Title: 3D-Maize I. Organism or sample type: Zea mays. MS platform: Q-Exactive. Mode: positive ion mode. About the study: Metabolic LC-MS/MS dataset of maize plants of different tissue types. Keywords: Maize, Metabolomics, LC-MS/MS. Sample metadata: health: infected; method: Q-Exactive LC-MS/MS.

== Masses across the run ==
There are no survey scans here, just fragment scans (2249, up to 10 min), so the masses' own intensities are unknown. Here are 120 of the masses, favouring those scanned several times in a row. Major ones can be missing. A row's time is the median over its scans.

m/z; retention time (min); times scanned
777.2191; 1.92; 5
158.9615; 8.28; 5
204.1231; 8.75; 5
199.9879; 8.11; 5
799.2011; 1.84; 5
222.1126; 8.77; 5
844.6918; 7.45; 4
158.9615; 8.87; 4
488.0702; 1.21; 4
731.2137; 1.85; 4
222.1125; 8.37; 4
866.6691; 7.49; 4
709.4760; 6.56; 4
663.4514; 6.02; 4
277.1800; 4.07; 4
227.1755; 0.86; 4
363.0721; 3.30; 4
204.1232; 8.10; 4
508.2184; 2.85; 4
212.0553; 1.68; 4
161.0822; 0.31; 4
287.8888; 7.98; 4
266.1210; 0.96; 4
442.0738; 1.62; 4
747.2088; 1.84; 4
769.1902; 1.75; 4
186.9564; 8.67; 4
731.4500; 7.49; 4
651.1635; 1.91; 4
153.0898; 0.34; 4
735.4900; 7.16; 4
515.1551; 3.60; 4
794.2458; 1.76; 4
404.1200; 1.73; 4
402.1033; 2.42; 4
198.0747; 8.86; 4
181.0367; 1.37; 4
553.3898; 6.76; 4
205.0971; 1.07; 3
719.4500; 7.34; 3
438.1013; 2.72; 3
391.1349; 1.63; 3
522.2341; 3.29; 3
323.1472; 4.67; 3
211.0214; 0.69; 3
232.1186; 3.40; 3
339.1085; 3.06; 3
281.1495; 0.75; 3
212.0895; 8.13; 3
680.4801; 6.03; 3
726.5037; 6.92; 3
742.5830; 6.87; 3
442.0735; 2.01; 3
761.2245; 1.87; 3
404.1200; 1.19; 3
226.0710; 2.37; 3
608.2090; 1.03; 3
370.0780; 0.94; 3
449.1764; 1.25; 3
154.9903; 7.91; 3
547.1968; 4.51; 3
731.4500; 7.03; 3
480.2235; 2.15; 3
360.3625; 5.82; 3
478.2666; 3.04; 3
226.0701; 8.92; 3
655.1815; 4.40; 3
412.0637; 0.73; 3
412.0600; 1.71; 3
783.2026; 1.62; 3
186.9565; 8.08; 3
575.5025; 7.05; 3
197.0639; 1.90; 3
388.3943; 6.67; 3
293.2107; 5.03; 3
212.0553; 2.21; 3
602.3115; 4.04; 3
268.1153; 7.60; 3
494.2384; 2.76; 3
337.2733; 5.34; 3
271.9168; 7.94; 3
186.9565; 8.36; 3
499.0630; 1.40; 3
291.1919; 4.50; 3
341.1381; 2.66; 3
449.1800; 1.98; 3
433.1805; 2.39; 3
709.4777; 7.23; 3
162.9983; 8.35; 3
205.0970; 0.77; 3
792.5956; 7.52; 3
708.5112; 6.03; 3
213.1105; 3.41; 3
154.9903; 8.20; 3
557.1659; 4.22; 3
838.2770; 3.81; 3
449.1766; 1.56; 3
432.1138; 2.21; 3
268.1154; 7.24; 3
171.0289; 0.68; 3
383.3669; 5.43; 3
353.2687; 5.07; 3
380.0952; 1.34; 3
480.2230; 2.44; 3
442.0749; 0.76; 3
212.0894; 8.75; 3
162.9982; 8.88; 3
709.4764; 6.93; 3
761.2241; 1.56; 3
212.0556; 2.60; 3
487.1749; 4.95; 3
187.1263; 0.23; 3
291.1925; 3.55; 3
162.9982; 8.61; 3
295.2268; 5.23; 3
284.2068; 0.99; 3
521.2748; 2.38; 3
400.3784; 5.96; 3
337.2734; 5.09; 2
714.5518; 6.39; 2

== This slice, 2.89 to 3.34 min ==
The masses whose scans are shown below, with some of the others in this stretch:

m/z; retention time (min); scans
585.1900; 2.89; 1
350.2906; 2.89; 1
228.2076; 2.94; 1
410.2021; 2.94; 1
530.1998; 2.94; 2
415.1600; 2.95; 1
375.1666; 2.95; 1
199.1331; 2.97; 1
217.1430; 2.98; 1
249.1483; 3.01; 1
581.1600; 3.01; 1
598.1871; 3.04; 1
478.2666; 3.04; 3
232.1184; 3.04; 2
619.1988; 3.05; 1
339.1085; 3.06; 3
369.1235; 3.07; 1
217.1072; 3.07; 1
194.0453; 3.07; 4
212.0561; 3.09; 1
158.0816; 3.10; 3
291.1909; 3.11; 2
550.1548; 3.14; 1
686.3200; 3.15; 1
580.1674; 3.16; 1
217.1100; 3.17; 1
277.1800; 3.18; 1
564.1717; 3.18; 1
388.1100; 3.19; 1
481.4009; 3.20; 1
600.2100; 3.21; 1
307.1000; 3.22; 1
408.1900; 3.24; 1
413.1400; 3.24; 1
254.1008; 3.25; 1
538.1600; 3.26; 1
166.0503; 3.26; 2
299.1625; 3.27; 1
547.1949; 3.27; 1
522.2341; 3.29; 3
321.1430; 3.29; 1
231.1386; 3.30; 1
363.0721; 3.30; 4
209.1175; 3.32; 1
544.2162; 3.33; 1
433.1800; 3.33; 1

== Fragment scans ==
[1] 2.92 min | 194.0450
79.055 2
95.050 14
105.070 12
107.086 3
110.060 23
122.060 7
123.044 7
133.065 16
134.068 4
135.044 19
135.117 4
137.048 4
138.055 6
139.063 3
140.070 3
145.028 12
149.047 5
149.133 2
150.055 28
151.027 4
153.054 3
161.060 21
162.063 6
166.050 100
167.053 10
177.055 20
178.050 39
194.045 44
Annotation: Composition C9H8NO4+; not identified further.
Annotated peaks: 194.045 = C9H8NO4+ (precursor) | 166.050 = C8H8NO3+ loss of CO | 150.055 = C8H8NO2+ loss of CO2 | 138.055 = C7H8NO2+ loss of C2O2 | 135.044 = C8H7O2+ loss of CHNO2 | 123.044 = C7H7O2+ loss of C2HNO2 | 122.060 = C7H8NO+ loss of C2O3 | 110.060 = C6H8NO+ loss of C3O3 | 95.050 = C6H7O+ loss of C3HNO3

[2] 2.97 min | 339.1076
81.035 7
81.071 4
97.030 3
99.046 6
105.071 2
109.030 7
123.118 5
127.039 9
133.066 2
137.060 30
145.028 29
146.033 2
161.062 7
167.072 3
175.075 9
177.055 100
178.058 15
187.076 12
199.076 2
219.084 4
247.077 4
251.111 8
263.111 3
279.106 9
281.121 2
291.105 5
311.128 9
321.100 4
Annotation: Composition C16H19O8+; not identified further.
Annotated peaks: 187.076 = C12H11O2+ | 177.055 = C10H9O3+ | 175.075 = C11H11O2+ | 145.028 = C9H5O2+ | 137.060 = C8H9O2+ | 127.039 = C6H7O3+ | 123.118 = C9H15+ | 81.071 = C6H9+

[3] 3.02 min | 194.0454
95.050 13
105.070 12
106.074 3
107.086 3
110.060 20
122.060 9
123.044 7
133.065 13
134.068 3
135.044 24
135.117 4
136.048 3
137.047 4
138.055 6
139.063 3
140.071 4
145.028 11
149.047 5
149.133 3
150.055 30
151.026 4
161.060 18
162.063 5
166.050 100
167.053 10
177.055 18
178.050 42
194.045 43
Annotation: Composition C9H8NO4+; not identified further.
Annotated peaks: 194.045 = C9H8NO4+ (precursor) | 166.050 = C8H8NO3+ loss of CO | 150.055 = C8H8NO2+ loss of CO2 | 138.055 = C7H8NO2+ loss of C2O2 | 135.044 = C8H7O2+ loss of CHNO2 | 123.044 = C7H7O2+ loss of C2HNO2 | 122.060 = C7H8NO+ loss of C2O3 | 110.060 = C6H8NO+ loss of C3O3 | 95.050 = C6H7O+ loss of C3HNO3

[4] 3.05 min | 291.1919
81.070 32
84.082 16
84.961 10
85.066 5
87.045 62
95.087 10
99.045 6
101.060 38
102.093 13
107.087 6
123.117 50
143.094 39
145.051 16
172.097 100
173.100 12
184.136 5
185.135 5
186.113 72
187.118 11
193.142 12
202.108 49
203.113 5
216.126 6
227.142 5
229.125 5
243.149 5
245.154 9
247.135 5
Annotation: By mass alone: 145.051 C7H5N4+, 123.117 C9H15+, 101.060 C5H9O2+, 87.045 C4H7O2+, 81.070 C6H9+. Ranked ion formulas (unconfirmed): C13H27N2O5+, score 0.11.

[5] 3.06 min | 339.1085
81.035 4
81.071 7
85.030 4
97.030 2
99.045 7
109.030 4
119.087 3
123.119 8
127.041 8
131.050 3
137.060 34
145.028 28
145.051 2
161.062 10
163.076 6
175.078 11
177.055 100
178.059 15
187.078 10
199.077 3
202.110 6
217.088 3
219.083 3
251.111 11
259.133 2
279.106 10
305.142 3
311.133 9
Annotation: Best ion formula, uncertain: C16H19O8+. A better scan would help confirm this.
Annotated peaks: 177.055 = C10H9O3+ | 163.076 = C10H11O2+ | 145.028 = C9H5O2+ | 137.060 = C8H9O2+ | 81.071 = C6H9+
Chance of each structure for C16H20O9 [M+H-H2O]+: HY-N2723, COc1cc(C=CC(=O)OCC2OC(O)C(O)C(O)C2O)ccc1O: 0.14 | Feruloyl Hexoside, COc1cc(C=CC(=O)OC2OC(CO)C(O)C(O)C2O)ccc1O: 0.10 | other: 0.76

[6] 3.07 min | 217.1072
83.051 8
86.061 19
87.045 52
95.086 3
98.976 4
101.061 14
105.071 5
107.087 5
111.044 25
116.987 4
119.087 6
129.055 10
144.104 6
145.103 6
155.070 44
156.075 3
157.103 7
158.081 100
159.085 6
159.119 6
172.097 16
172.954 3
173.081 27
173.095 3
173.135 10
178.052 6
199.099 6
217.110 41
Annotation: Best ion formula, uncertain: C10H17O5+. May be an in-source fragment.

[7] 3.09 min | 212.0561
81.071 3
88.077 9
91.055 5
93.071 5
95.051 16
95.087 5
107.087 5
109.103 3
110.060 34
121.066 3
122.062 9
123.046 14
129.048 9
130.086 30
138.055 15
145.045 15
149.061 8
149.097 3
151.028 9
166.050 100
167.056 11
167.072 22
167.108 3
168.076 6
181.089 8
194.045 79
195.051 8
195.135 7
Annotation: Tentatively DIMBOA, COc1ccc2c(c1)OC(O)C(=O)N2O (C9H9NO5, [M+H]+). A better scan would help confirm this.
Annotated peaks: 194.045 = C9H8NO4+ loss of H2O | 166.050 = C8H8NO3+ loss of CH2O2 | 138.055 = C7H8NO2+ loss of C2H2O3 | 110.060 = C6H8NO+ | 91.055 = C7H7+
Chance of each structure for C9H9NO5 [M+H]+: DIMBOA, COc1ccc2c(c1)OC(O)C(=O)N2O: 0.57 | N-hydroxy-N-(2-hydroxy-4-methoxyphenyl)-2-oxoacetamide, COc1ccc(N(O)C(=O)C=O)c(O)c1: 0.04 | 4-hydroxy-7-methoxy-4-oxido-1,4-benzoxazin-4-ium-2-ol, COc1ccc2c(c1)OC(O)=C[N+]2([O-])O: 0.03 | other: 0.36

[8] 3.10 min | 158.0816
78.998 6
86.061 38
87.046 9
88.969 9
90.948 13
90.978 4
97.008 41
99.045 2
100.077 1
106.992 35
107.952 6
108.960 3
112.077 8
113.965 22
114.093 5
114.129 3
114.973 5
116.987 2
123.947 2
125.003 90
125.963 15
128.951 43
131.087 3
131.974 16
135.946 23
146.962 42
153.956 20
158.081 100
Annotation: Best ion formula, uncertain: C7H12NO3+. Another ion of the same compound would help confirm this. Much of the strong signal is not assigned to this ion.

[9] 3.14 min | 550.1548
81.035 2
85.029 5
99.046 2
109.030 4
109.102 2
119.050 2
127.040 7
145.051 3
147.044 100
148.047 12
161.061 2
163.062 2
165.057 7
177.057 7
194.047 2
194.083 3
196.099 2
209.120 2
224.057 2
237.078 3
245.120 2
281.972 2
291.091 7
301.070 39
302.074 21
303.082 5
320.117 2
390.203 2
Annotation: Best ion formula, uncertain: C25H28NO13+.
Annotated peaks: 301.070 = C16H13O6+ | 147.044 = C9H7O2+ | 85.029 = C4H5O2+

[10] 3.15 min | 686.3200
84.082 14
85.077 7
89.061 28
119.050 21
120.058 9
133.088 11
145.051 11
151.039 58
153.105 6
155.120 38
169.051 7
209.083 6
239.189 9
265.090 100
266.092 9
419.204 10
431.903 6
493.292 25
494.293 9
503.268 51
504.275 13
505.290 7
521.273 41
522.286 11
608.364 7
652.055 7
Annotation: By mass alone: 169.051 C9H5N4+, 145.051 C7H5N4+.

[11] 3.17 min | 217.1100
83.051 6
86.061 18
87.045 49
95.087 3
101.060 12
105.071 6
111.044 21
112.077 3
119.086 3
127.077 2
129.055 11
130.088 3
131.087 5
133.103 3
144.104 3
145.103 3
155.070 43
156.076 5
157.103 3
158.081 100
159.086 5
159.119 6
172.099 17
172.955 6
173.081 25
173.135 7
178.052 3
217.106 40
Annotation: By mass alone: 86.061 C4H8NO+.

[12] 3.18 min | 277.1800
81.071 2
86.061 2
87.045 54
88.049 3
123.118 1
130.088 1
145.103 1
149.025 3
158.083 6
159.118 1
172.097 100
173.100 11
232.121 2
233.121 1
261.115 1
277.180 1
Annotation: Composition C17H25O3+; not identified further. May be an in-source fragment. Much of the strong signal is not assigned to this ion.

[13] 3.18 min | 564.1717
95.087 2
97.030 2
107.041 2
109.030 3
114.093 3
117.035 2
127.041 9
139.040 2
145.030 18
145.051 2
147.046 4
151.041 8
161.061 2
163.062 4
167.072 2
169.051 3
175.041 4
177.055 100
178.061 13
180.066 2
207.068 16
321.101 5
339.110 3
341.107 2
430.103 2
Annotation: Ion C26H30NO13+, likely [M+H]+ of C26H29NO13; structure open. A better scan would help confirm this.
Annotated peaks: 207.068 = C14H9NO+• | 177.055 = C10H9O3+

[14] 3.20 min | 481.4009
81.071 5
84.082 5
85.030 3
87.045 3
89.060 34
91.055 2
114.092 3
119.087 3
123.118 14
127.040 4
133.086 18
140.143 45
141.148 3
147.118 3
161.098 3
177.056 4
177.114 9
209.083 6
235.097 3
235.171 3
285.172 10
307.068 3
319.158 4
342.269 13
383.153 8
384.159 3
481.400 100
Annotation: Tentatively Bis(2,2,6,6-tetramethyl-4-piperidyl)sebacate, CC1(C)CC(OC(=O)CCCCCCCCC(=O)OC2CC(C)(C)NC(C)(C)C2)CC(C)(C)N1 (C28H52N2O4, [M+H]+). Likely class: Fatty Acyls. A better scan would help confirm this.
Annotated peaks: 481.400 = C28H53N2O4+ (precursor) | 235.171 = C15H23O2+ | 235.097 = C13H15O4+ | 147.118 = C11H15+ | 140.143 = C9H18N+ | 127.040 = C6H7O3+ | 119.087 = C9H11+ | 114.092 = C6H12NO+ | 91.055 = C7H7+ | 85.030 = C4H5O2+ | 84.082 = C5H10N+ | 81.071 = C6H9+
Chance of each structure for C28H52N2O4 [M+H]+: Bis(2,2,6,6-tetramethyl-4-piperidyl)sebacate, CC1(C)CC(OC(=O)CCCCCCCCC(=O)OC2CC(C)(C)NC(C)(C)C2)CC(C)(C)N1: 0.67 | other: 0.33

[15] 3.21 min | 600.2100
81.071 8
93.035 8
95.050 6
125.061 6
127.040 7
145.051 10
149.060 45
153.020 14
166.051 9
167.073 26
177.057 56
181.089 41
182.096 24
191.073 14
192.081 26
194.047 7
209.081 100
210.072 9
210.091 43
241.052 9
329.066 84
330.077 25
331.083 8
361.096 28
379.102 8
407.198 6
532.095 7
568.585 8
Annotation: Composition C30H34NO12+; not identified further.
Annotated peaks: 379.102 = C18H19O9+ | 361.096 = C21H15NO5+• | 331.083 = C17H15O7+ | 330.077 = C20H12NO4+ | 329.066 = C17H13O7+ | 209.081 = C11H13O4+ | 192.081 = C14H10N+ | 191.073 = C14H9N+• | 181.089 = C13H11N+• | 177.057 = C13H7N+• | 167.073 = C12H9N+• | 166.051 = C8H8NO3+ | 153.020 = C7H5O4+ | 149.060 = C9H9O2+ | 145.051 = C6H9O4+ | 127.040 = C6H7O3+ | 125.061 = C7H9O2+ | 95.050 = C6H7O+ | 93.035 = C6H5O+ | 81.071 = C6H9+

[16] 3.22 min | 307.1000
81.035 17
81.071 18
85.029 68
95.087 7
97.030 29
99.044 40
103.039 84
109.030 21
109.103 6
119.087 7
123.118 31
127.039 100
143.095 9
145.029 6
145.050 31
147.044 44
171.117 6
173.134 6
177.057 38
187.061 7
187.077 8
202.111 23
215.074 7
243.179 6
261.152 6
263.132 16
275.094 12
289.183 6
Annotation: Best ion formula, uncertain: C7H19N2O11+. May be an in-source fragment.
Annotated peaks: 145.050 = C6H9O4+ | 127.039 = C6H7O3+ | 103.039 = C4H7O3+ | 99.044 = C5H7O2+ | 85.029 = C4H5O2+

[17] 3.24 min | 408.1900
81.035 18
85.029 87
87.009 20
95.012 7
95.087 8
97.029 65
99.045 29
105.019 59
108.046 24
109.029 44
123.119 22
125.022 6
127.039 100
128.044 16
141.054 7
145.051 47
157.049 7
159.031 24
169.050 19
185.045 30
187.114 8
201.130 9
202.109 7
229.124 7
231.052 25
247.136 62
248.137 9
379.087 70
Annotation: By mass alone: 145.051 C7H5N4+, 109.029 C6H5O2+, 105.019 C3H5O4+, 97.029 C5H5O2+, 95.087 C7H11+, 85.029 C4H5O2+.

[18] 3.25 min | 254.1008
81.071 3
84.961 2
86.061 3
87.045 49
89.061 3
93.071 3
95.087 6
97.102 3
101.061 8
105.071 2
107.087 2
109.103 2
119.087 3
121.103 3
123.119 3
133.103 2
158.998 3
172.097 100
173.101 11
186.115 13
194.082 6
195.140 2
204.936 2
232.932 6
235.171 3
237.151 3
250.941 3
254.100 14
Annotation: Ion C10H17NNaO5+, likely [M+Na]+ of C10H17NO5; structure open. Likely class: Carboxylic acids and derivatives. Another ion of the same compound would help confirm this.
Annotated peaks: 254.100 = C10H17NNaO5+ (precursor) | 194.082 = C10H12NO3+ | 172.097 = C8H14NO3+ loss of C2H3NaO2 | 87.045 = C4H7O2+

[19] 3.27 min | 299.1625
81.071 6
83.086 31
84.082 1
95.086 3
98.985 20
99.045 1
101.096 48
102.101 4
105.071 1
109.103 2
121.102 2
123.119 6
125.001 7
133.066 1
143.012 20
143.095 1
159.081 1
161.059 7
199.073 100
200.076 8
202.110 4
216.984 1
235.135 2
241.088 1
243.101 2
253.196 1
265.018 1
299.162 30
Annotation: Likely Bis(2-butoxyethyl) hydrogen phosphate, CCCCOCCOP(=O)(O)OCCOCCCC (C12H27O6P, [M+H]+). Likely class: Organic phosphoric acids and derivatives.
Annotated peaks: 299.162 = C12H28O6P+ (precursor) | 199.073 = C6H16O5P+ (piece *OP(=O)(O)OCCOCCCC) | 101.096 = C6H13O+ (piece *CCOCCCC) | 98.985 = H4O4P+ | 83.086 = C6H11+
Chance of each structure for C12H27O6P [M+H]+: Bis(2-butoxyethyl) hydrogen phosphate, CCCCOCCOP(=O)(O)OCCOCCCC: 0.77 | other: 0.23

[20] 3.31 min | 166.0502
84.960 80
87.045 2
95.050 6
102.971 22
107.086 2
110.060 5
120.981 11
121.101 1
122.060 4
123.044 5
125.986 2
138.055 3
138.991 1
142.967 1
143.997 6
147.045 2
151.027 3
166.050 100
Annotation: Probably not a sample metabolite as such: calcium adduct ion, CaC2H12N3O3+.

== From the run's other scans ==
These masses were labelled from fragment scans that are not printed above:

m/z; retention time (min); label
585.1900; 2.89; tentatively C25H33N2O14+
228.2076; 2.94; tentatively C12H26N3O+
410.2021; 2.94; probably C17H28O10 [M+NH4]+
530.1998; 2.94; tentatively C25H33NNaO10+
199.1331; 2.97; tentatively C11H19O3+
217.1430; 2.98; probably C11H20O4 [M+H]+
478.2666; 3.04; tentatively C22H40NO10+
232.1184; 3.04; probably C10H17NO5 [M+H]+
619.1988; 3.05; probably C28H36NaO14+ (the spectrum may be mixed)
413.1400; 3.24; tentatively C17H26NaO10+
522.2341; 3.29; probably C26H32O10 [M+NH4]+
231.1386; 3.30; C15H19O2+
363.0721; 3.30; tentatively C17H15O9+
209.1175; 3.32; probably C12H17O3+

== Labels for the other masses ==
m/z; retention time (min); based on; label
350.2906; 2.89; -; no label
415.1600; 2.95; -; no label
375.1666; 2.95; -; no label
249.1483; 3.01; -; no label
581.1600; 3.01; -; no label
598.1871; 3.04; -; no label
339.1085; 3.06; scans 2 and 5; C16H19O8+
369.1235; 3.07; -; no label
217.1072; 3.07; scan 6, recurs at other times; tentatively C10H17O5+ (perhaps background, or a peak's tail)
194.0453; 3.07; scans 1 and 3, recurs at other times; C9H8NO4+ (perhaps background, or a peak's tail)
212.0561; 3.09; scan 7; tentatively DIMBOA, C9H9NO5 [M+H]+
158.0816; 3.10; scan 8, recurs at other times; tentatively C7H12NO3+ (the spectrum may be mixed) (perhaps background, or a peak's tail)
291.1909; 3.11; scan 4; no label
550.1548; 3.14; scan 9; tentatively C25H28NO13+
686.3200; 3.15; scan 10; no label
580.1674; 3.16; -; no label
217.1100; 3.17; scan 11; no label
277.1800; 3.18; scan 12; probably C17H25O3+ (the spectrum may be mixed)
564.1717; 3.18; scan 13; probably C26H29NO13 [M+H]+
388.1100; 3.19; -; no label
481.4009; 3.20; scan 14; tentatively Bis(2,2,6,6-tetramethyl-4-piperidyl)sebacate, C28H52N2O4 [M+H]+, usually a lab contaminant
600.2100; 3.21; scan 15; C30H34NO12+
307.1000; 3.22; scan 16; tentatively C7H19N2O11+
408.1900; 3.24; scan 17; no label
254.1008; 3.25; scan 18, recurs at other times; probably C10H17NO5 [M+Na]+ (perhaps background, or a peak's tail)
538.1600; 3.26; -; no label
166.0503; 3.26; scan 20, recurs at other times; probably a calcium adduct ion (perhaps background, or a peak's tail)
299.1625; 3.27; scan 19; likely Bis(2-butoxyethyl) hydrogen phosphate, C12H27O6P [M+H]+, usually a lab contaminant
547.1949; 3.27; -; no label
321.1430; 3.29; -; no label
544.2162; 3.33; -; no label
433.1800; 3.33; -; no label